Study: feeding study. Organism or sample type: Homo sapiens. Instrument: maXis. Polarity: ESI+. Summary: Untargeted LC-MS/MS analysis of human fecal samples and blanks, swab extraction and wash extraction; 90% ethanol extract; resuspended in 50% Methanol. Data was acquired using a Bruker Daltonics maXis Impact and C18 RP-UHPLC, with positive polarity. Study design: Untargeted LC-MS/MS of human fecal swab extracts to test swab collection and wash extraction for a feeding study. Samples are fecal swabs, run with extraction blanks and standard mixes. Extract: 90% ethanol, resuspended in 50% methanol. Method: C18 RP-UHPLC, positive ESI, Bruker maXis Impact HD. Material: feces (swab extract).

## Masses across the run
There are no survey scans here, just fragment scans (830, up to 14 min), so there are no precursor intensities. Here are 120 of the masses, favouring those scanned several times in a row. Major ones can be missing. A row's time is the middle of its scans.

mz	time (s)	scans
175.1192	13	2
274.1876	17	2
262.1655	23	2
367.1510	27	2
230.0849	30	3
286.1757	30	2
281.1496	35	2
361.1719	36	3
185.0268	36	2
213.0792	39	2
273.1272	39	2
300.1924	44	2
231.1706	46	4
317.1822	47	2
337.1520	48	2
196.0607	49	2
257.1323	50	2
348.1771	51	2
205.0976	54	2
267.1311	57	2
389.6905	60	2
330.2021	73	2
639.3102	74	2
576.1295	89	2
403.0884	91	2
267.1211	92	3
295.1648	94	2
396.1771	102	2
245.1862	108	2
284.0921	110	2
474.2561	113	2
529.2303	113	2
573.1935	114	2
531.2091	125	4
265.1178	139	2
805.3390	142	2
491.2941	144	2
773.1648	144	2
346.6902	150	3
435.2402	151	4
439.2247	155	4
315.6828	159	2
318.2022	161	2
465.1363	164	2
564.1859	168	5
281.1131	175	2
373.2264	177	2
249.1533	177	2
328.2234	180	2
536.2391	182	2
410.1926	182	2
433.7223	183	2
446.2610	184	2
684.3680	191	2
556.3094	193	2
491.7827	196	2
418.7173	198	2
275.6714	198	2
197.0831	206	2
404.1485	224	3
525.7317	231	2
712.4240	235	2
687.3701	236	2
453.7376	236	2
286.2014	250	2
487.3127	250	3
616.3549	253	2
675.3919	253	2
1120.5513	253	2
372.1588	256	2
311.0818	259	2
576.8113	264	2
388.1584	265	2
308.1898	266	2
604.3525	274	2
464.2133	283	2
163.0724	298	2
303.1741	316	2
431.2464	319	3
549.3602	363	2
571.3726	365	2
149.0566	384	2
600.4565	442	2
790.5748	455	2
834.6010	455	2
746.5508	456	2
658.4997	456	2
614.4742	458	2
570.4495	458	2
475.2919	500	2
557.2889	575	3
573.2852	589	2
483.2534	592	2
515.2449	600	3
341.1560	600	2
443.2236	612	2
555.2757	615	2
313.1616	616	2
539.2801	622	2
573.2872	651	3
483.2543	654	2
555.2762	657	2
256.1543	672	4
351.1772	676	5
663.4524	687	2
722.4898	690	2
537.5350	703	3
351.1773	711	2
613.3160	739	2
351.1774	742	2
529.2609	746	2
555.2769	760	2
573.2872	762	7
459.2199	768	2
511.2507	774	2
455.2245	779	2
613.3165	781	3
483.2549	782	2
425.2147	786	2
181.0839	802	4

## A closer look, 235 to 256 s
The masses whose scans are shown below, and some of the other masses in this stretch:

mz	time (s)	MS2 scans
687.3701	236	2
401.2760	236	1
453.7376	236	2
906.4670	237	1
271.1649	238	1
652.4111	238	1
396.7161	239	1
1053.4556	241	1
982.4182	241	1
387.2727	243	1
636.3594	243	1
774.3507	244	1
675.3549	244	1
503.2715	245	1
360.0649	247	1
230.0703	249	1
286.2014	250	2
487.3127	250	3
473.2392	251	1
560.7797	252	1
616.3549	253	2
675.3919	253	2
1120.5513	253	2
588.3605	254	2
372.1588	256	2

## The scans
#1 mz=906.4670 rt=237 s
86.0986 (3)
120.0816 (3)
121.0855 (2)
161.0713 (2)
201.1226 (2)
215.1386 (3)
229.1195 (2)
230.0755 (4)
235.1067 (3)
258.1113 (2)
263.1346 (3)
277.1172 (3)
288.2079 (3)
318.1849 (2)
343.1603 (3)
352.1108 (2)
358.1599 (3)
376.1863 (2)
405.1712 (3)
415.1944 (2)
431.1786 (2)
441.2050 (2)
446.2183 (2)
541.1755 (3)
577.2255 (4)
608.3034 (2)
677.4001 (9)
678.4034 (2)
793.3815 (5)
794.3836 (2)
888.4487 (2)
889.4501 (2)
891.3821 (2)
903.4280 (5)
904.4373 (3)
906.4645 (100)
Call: Ion formula probably C40H64N11O13+. The call may need more than this one scan.
Annotated peaks: 906.4645 C40H64N11O13+ (precursor) | 793.3815 C34H53N10O12+ | 288.2079 C17H26N3O+ | 215.1386 C10H19N2O3+ | 201.1226 C9H17N2O3+ | 161.0713 C9H9N2O+ | 121.0855 C5H13O3+ | 120.0816 C8H10N+

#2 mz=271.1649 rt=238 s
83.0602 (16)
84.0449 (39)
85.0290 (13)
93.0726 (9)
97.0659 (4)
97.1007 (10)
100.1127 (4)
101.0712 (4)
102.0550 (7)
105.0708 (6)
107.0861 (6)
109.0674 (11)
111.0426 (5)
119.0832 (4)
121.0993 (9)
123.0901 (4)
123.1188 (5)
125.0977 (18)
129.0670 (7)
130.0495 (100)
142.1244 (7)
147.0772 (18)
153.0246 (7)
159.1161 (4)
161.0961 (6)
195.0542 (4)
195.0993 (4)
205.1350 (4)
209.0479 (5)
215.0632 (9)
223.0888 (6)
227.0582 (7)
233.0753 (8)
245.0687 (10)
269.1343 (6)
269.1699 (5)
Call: Likely formula C13H22N2O4 ([M+H]+, ion C13H23N2O4+).
Annotated peaks: 205.1350 C12H17N2O+ | 161.0961 C11H13O+ | 159.1161 C12H15+ | 147.0772 C5H11N2O3+ | 130.0495 C5H8NO3+ | 129.0670 C5H9N2O2+ | 107.0861 C8H11+ | 105.0708 C8H9+ | 102.0550 C4H8NO2+ | 101.0712 C4H9N2O+ | 100.1127 C6H14N+ | 97.1007 C7H13+ | 97.0659 C6H9O+ | 85.0290 C4H5O2+ | 84.0449 C4H6NO+ | 83.0602 C4H7N2+

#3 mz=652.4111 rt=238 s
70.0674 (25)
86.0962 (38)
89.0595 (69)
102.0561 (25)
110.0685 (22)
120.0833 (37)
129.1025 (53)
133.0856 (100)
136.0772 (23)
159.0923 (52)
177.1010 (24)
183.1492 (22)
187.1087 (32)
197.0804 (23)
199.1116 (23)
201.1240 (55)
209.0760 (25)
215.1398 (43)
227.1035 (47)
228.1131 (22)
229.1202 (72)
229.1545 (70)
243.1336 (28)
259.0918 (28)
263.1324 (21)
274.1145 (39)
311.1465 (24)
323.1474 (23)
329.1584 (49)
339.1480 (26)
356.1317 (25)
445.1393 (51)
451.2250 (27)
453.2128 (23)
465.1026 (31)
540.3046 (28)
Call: Ion formula C28H62NO15+; adduct and structure open. A better scan would help confirm this.

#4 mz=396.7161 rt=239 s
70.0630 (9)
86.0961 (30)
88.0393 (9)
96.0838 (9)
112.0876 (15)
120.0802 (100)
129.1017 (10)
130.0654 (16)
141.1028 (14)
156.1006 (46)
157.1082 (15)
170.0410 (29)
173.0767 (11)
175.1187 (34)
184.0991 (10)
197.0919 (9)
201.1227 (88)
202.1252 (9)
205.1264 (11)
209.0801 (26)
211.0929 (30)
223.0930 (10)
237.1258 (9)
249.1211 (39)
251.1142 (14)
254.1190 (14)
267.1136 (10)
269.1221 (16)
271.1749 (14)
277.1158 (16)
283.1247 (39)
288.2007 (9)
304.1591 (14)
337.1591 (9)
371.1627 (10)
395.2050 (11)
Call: By mass alone: 141.1028 C7H13N2O+, 130.0654 C9H8N+, 120.0802 C8H10N+, 88.0393 C3H6NO2+, 86.0961 C5H12N+. Commonly read as 130.0654 (indole methylene), 120.0802 (phenylalanine immonium), 86.0961 (leucine or isoleucine immonium), though other structures fit.

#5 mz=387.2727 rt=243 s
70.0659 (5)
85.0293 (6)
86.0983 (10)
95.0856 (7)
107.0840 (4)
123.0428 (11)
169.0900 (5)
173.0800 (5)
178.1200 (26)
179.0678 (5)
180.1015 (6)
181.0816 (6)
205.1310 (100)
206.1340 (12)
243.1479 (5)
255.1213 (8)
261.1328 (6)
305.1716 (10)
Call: Ion formula C20H36N4NaO2+; adduct and structure open. A better scan would help confirm this.
Annotated peaks: 261.1328 C11H18N4NaO2+ | 243.1479 C13H20N2NaO+ | 205.1310 C10H18N2NaO+ | 180.1015 C10H14NO2+ | 178.1200 C9H17NNaO+ | 173.0800 C7H10N4Na+ | 123.0428 C5H5N3O+• | 95.0856 C7H11+ | 85.0293 C4H5O2+ | 70.0659 C4H8N+

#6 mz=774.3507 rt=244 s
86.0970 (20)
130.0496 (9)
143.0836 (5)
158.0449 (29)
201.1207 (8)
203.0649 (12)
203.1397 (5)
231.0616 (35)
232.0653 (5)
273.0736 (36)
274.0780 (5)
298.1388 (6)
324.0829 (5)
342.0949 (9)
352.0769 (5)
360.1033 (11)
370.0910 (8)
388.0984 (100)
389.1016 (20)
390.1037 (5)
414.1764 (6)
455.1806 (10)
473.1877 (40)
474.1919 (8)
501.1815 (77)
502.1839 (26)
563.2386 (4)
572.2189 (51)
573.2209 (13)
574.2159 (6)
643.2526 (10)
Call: By mass alone: 130.0496 C5H8NO3+, 86.0970 C5H12N+. Commonly read as 86.0970 (leucine or isoleucine immonium), though other structures fit.

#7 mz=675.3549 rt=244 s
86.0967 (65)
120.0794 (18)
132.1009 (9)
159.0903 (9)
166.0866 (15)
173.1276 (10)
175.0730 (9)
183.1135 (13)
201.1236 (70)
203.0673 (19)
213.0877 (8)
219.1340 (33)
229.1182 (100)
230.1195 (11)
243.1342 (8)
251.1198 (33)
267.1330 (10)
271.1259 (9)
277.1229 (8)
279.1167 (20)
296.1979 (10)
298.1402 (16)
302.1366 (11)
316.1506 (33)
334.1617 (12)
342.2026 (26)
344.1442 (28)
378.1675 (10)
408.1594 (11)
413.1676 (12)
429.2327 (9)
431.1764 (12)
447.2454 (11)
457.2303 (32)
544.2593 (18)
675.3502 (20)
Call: Ion formula probably C29H51N6O12+.
Possible structures for C29H50N6O12 [M+H]+ (probability): CC(C)CC(NC(=O)C(N)CC(=O)O)C(=O)NC(CCC(=O)O)C(=O)NC(C(=O)NC(C(=O)NC(C(=O)O)C(C)O)C(C)C)C(C)C, p=22% | CCC(C)C(N)C(=O)NC(CC(=O)O)C(=O)NC(CC(=O)O)C(=O)NC(CO)C(=O)NC(CC(C)C)C(=O)NC(C(=O)O)C(C)CC (in silico), p=3% | other, p=75%
Annotated peaks: 675.3502 C29H51N6O12+ (precursor) | 544.2593 C23H38N5O10+ | 378.1675 C18H24N3O6+ | 342.2026 C16H28N3O5+ | 334.1617 C13H24N3O7+ | 316.1506 C13H22N3O6+ | 298.1402 C13H20N3O5+ | 296.1979 C15H26N3O3+ | 279.1167 C22H15+ | 277.1229 C19H17O2+ | 271.1259 C7H19N4O7+ | 267.1330 C13H19N2O4+ | 201.1236 C9H17N2O3+ | 183.1135 C9H15N2O2+ | 175.0730 C7H7N6+ | 173.1276 C8H17N2O2+ | 166.0866 C9H12NO2+ | 86.0967 C5H12N+

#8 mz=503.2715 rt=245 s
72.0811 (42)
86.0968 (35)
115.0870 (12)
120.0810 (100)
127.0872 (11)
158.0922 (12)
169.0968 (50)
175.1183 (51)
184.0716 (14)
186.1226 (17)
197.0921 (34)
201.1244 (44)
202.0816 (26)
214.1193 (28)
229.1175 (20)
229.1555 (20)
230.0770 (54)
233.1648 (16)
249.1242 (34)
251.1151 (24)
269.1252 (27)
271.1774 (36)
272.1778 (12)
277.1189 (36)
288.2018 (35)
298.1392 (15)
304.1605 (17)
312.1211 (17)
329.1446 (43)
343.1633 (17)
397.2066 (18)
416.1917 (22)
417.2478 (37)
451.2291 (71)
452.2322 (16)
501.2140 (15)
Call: By mass alone: 127.0872 C6H11N2O+, 120.0810 C8H10N+, 115.0870 C5H11N2O+, 86.0968 C5H12N+, 72.0811 C4H10N+. Commonly read as 120.0810 (phenylalanine immonium), though other structures fit.

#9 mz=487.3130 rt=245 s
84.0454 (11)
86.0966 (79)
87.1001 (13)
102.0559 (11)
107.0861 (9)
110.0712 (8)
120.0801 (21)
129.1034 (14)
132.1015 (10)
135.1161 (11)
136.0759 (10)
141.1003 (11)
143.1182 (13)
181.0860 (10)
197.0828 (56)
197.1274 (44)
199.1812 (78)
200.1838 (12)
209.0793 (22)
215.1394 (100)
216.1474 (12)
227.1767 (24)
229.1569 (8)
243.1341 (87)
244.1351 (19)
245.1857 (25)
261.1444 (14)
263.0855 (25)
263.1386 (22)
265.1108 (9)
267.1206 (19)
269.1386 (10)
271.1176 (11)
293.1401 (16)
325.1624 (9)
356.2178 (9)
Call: Likely formula C23H42N4O7 ([M+H]+, ion C23H43N4O7+).
Annotated peaks: 356.2178 C17H30N3O5+ | 271.1176 C13H19O6+ | 269.1386 C14H21O5+ | 263.1386 C14H19N2O3+ | 263.0855 C21H11+ | 261.1444 C11H21N2O5+ | 245.1857 C12H25N2O3+ | 243.1341 C11H19N2O4+ | 227.1767 C12H23N2O2+ | 215.1394 C10H19N2O3+ | 209.0793 C9H11N3O3+• | 199.1812 C11H23N2O+ | 197.1274 C10H17N2O2+ | 197.0828 C11H9N4+ | 181.0860 C10H13O3+ | 143.1182 C7H15N2O+ | 136.0759 C8H10NO+ | 135.1161 C10H15+ | 132.1015 C6H14NO2+ | 129.1034 C6H13N2O+ | 120.0801 C8H10N+ | 110.0712 C5H8N3+ | 107.0861 C8H11+ | 102.0559 C4H8NO2+ | 86.0966 C5H12N+ | 84.0454 C4H6NO+

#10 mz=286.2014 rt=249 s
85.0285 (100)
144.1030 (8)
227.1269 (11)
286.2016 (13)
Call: CAR 8:1, C15H27NO4, [M+H]+; acylcarnitine by its class-specific fragments.
Annotated peaks: 286.2016 C15H28NO4+ (precursor) | 227.1269 C12H19O4+ (loss of C3H9N) | 144.1030 C7H14NO2+ | 85.0285 C4H5O2+

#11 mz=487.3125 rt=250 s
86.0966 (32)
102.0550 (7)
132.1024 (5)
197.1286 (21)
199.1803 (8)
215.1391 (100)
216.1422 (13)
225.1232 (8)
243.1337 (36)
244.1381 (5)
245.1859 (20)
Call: Ion formula C23H43N4O7+; adduct and structure open.
Annotated peaks: 245.1859 C12H25N2O3+ | 243.1337 C11H19N2O4+ | 225.1232 C11H17N2O3+ | 215.1391 C10H19N2O3+ | 199.1803 C11H23N2O+ | 197.1286 C10H17N2O2+ | 132.1024 C6H14NO2+ | 102.0550 C4H8NO2+ | 86.0966 C5H12N+

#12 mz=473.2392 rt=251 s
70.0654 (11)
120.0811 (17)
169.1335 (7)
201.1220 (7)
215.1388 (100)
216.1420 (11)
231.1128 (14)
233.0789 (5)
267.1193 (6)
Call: Likely formula C24H32N4O6 ([M+H]+, ion C24H33N4O6+). Class: Polypeptides.
Possible structures for C24H32N4O6 [M+H]+ (probability): CC(C)C(NC(=O)C1CCCN1C(=O)C(Cc1ccccc1)NC(=O)C1CCC(=O)N1)C(=O)O (in silico), p=20% | other, p=80%
Annotated peaks: 231.1128 C13H15N2O2+ | 215.1388 C10H19N2O3+ | 201.1220 C9H17N2O3+ | 169.1335 C9H17N2O+ | 120.0811 C8H10N+ | 70.0654 C4H8N+

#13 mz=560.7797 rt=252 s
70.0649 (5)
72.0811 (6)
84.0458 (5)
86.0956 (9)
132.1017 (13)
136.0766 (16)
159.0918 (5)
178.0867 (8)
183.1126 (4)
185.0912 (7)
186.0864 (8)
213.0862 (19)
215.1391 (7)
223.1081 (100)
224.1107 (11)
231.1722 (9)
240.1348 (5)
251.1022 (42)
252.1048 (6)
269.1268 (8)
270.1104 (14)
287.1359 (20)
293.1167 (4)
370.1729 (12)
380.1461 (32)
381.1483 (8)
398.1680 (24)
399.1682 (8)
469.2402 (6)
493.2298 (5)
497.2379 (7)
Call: By mass alone: 136.0766 C8H10NO+, 86.0956 C5H12N+, 72.0811 C4H10N+. Commonly read as 136.0766 (tyrosine immonium), though other structures fit.

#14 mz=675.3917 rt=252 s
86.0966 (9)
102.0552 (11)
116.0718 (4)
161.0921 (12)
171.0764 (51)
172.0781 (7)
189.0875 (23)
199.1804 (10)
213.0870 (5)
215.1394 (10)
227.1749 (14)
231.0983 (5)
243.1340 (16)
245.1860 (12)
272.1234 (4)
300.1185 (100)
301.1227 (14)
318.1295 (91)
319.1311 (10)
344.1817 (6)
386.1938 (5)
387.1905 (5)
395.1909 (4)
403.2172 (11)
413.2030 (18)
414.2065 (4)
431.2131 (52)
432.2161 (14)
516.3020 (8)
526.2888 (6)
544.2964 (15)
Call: Likely formula C30H54N6O11 ([M+H]+, ion C30H55N6O11+). Class: Carboxylic acids and derivatives.
Annotated peaks: 544.2964 C24H42N5O9+ | 516.3020 C23H42N5O8+ | 431.2131 C18H31N4O8+ | 386.1938 C17H28N3O7+ | 344.1817 C15H26N3O6+ | 300.1185 C12H18N3O6+ | 272.1234 C11H18N3O5+ | 245.1860 C12H25N2O3+ | 227.1749 C12H23N2O2+ | 215.1394 C10H19N2O3+ | 199.1804 C11H23N2O+ | 171.0764 C7H11N2O3+ | 161.0921 C6H13N2O3+ | 116.0718 C5H10NO2+ | 102.0552 C4H8NO2+ | 86.0966 C5H12N+

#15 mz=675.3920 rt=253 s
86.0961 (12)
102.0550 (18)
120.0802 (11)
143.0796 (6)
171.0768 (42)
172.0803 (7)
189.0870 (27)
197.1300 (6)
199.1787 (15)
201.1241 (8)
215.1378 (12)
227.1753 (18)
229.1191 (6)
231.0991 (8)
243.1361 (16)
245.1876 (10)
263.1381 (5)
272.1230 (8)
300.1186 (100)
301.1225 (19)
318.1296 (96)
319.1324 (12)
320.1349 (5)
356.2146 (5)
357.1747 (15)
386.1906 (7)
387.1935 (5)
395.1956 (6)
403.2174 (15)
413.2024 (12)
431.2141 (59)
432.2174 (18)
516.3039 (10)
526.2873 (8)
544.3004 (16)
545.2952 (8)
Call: Likely formula C30H54N6O11 ([M+H]+, ion C30H55N6O11+). Class: Carboxylic acids and derivatives. A better scan would help confirm this.
Annotated peaks: 526.2873 C24H40N5O8+ | 431.2141 C18H31N4O8+ | 300.1186 C12H18N3O6+ | 263.1381 C14H19N2O3+ | 245.1876 C12H25N2O3+ | 243.1361 C12H15N6+ | 227.1753 C12H23N2O2+ | 201.1241 C9H17N2O3+ | 189.0870 C7H13N2O4+ | 171.0768 C7H11N2O3+ | 120.0802 C8H10N+ | 102.0550 C4H8NO2+ | 86.0961 C5H12N+

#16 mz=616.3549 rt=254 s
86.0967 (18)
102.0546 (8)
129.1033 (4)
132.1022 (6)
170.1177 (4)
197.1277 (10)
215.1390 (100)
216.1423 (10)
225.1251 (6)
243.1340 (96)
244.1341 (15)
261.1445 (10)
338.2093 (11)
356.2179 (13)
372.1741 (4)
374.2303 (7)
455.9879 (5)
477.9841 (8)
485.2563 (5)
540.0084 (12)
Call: Likely formula C28H49N5O10 ([M+H]+, ion C28H50N5O10+).
Annotated peaks: 356.2179 C17H30N3O5+ | 261.1445 C11H21N2O5+ | 244.1341 C15H18NO2+ | 243.1340 C11H19N2O4+ | 215.1390 C10H19N2O3+ | 197.1277 C10H17N2O2+ | 170.1177 C9H16NO2+ | 132.1022 C6H14NO2+ | 129.1033 C6H13N2O+ | 102.0546 C4H8NO2+ | 86.0967 C5H12N+

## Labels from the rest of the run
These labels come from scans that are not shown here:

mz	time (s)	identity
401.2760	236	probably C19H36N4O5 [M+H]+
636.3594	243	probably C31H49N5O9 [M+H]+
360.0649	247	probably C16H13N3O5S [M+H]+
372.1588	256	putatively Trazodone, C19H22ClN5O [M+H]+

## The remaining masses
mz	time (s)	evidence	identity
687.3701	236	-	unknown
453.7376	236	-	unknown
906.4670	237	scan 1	tentatively C40H64N11O13+
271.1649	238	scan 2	probably C13H22N2O4 [M+H]+
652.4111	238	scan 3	probably C28H62NO15+, in a PEG-type series, so probably a contaminant
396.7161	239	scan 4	unknown
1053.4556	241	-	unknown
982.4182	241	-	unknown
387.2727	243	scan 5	probably C20H36N4NaO2+
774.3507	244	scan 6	unknown
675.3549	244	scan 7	tentatively C29H51N6O12+
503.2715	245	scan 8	unknown
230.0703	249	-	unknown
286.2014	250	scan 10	CAR 8:1, C15H27NO4 [M+H]+
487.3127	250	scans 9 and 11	probably C23H42N4O7 [M+H]+
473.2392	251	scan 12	probably C24H32N4O6 [M+H]+
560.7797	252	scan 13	unknown
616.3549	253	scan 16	probably C28H49N5O10 [M+H]+
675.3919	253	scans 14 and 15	probably C30H54N6O11 [M+H]+
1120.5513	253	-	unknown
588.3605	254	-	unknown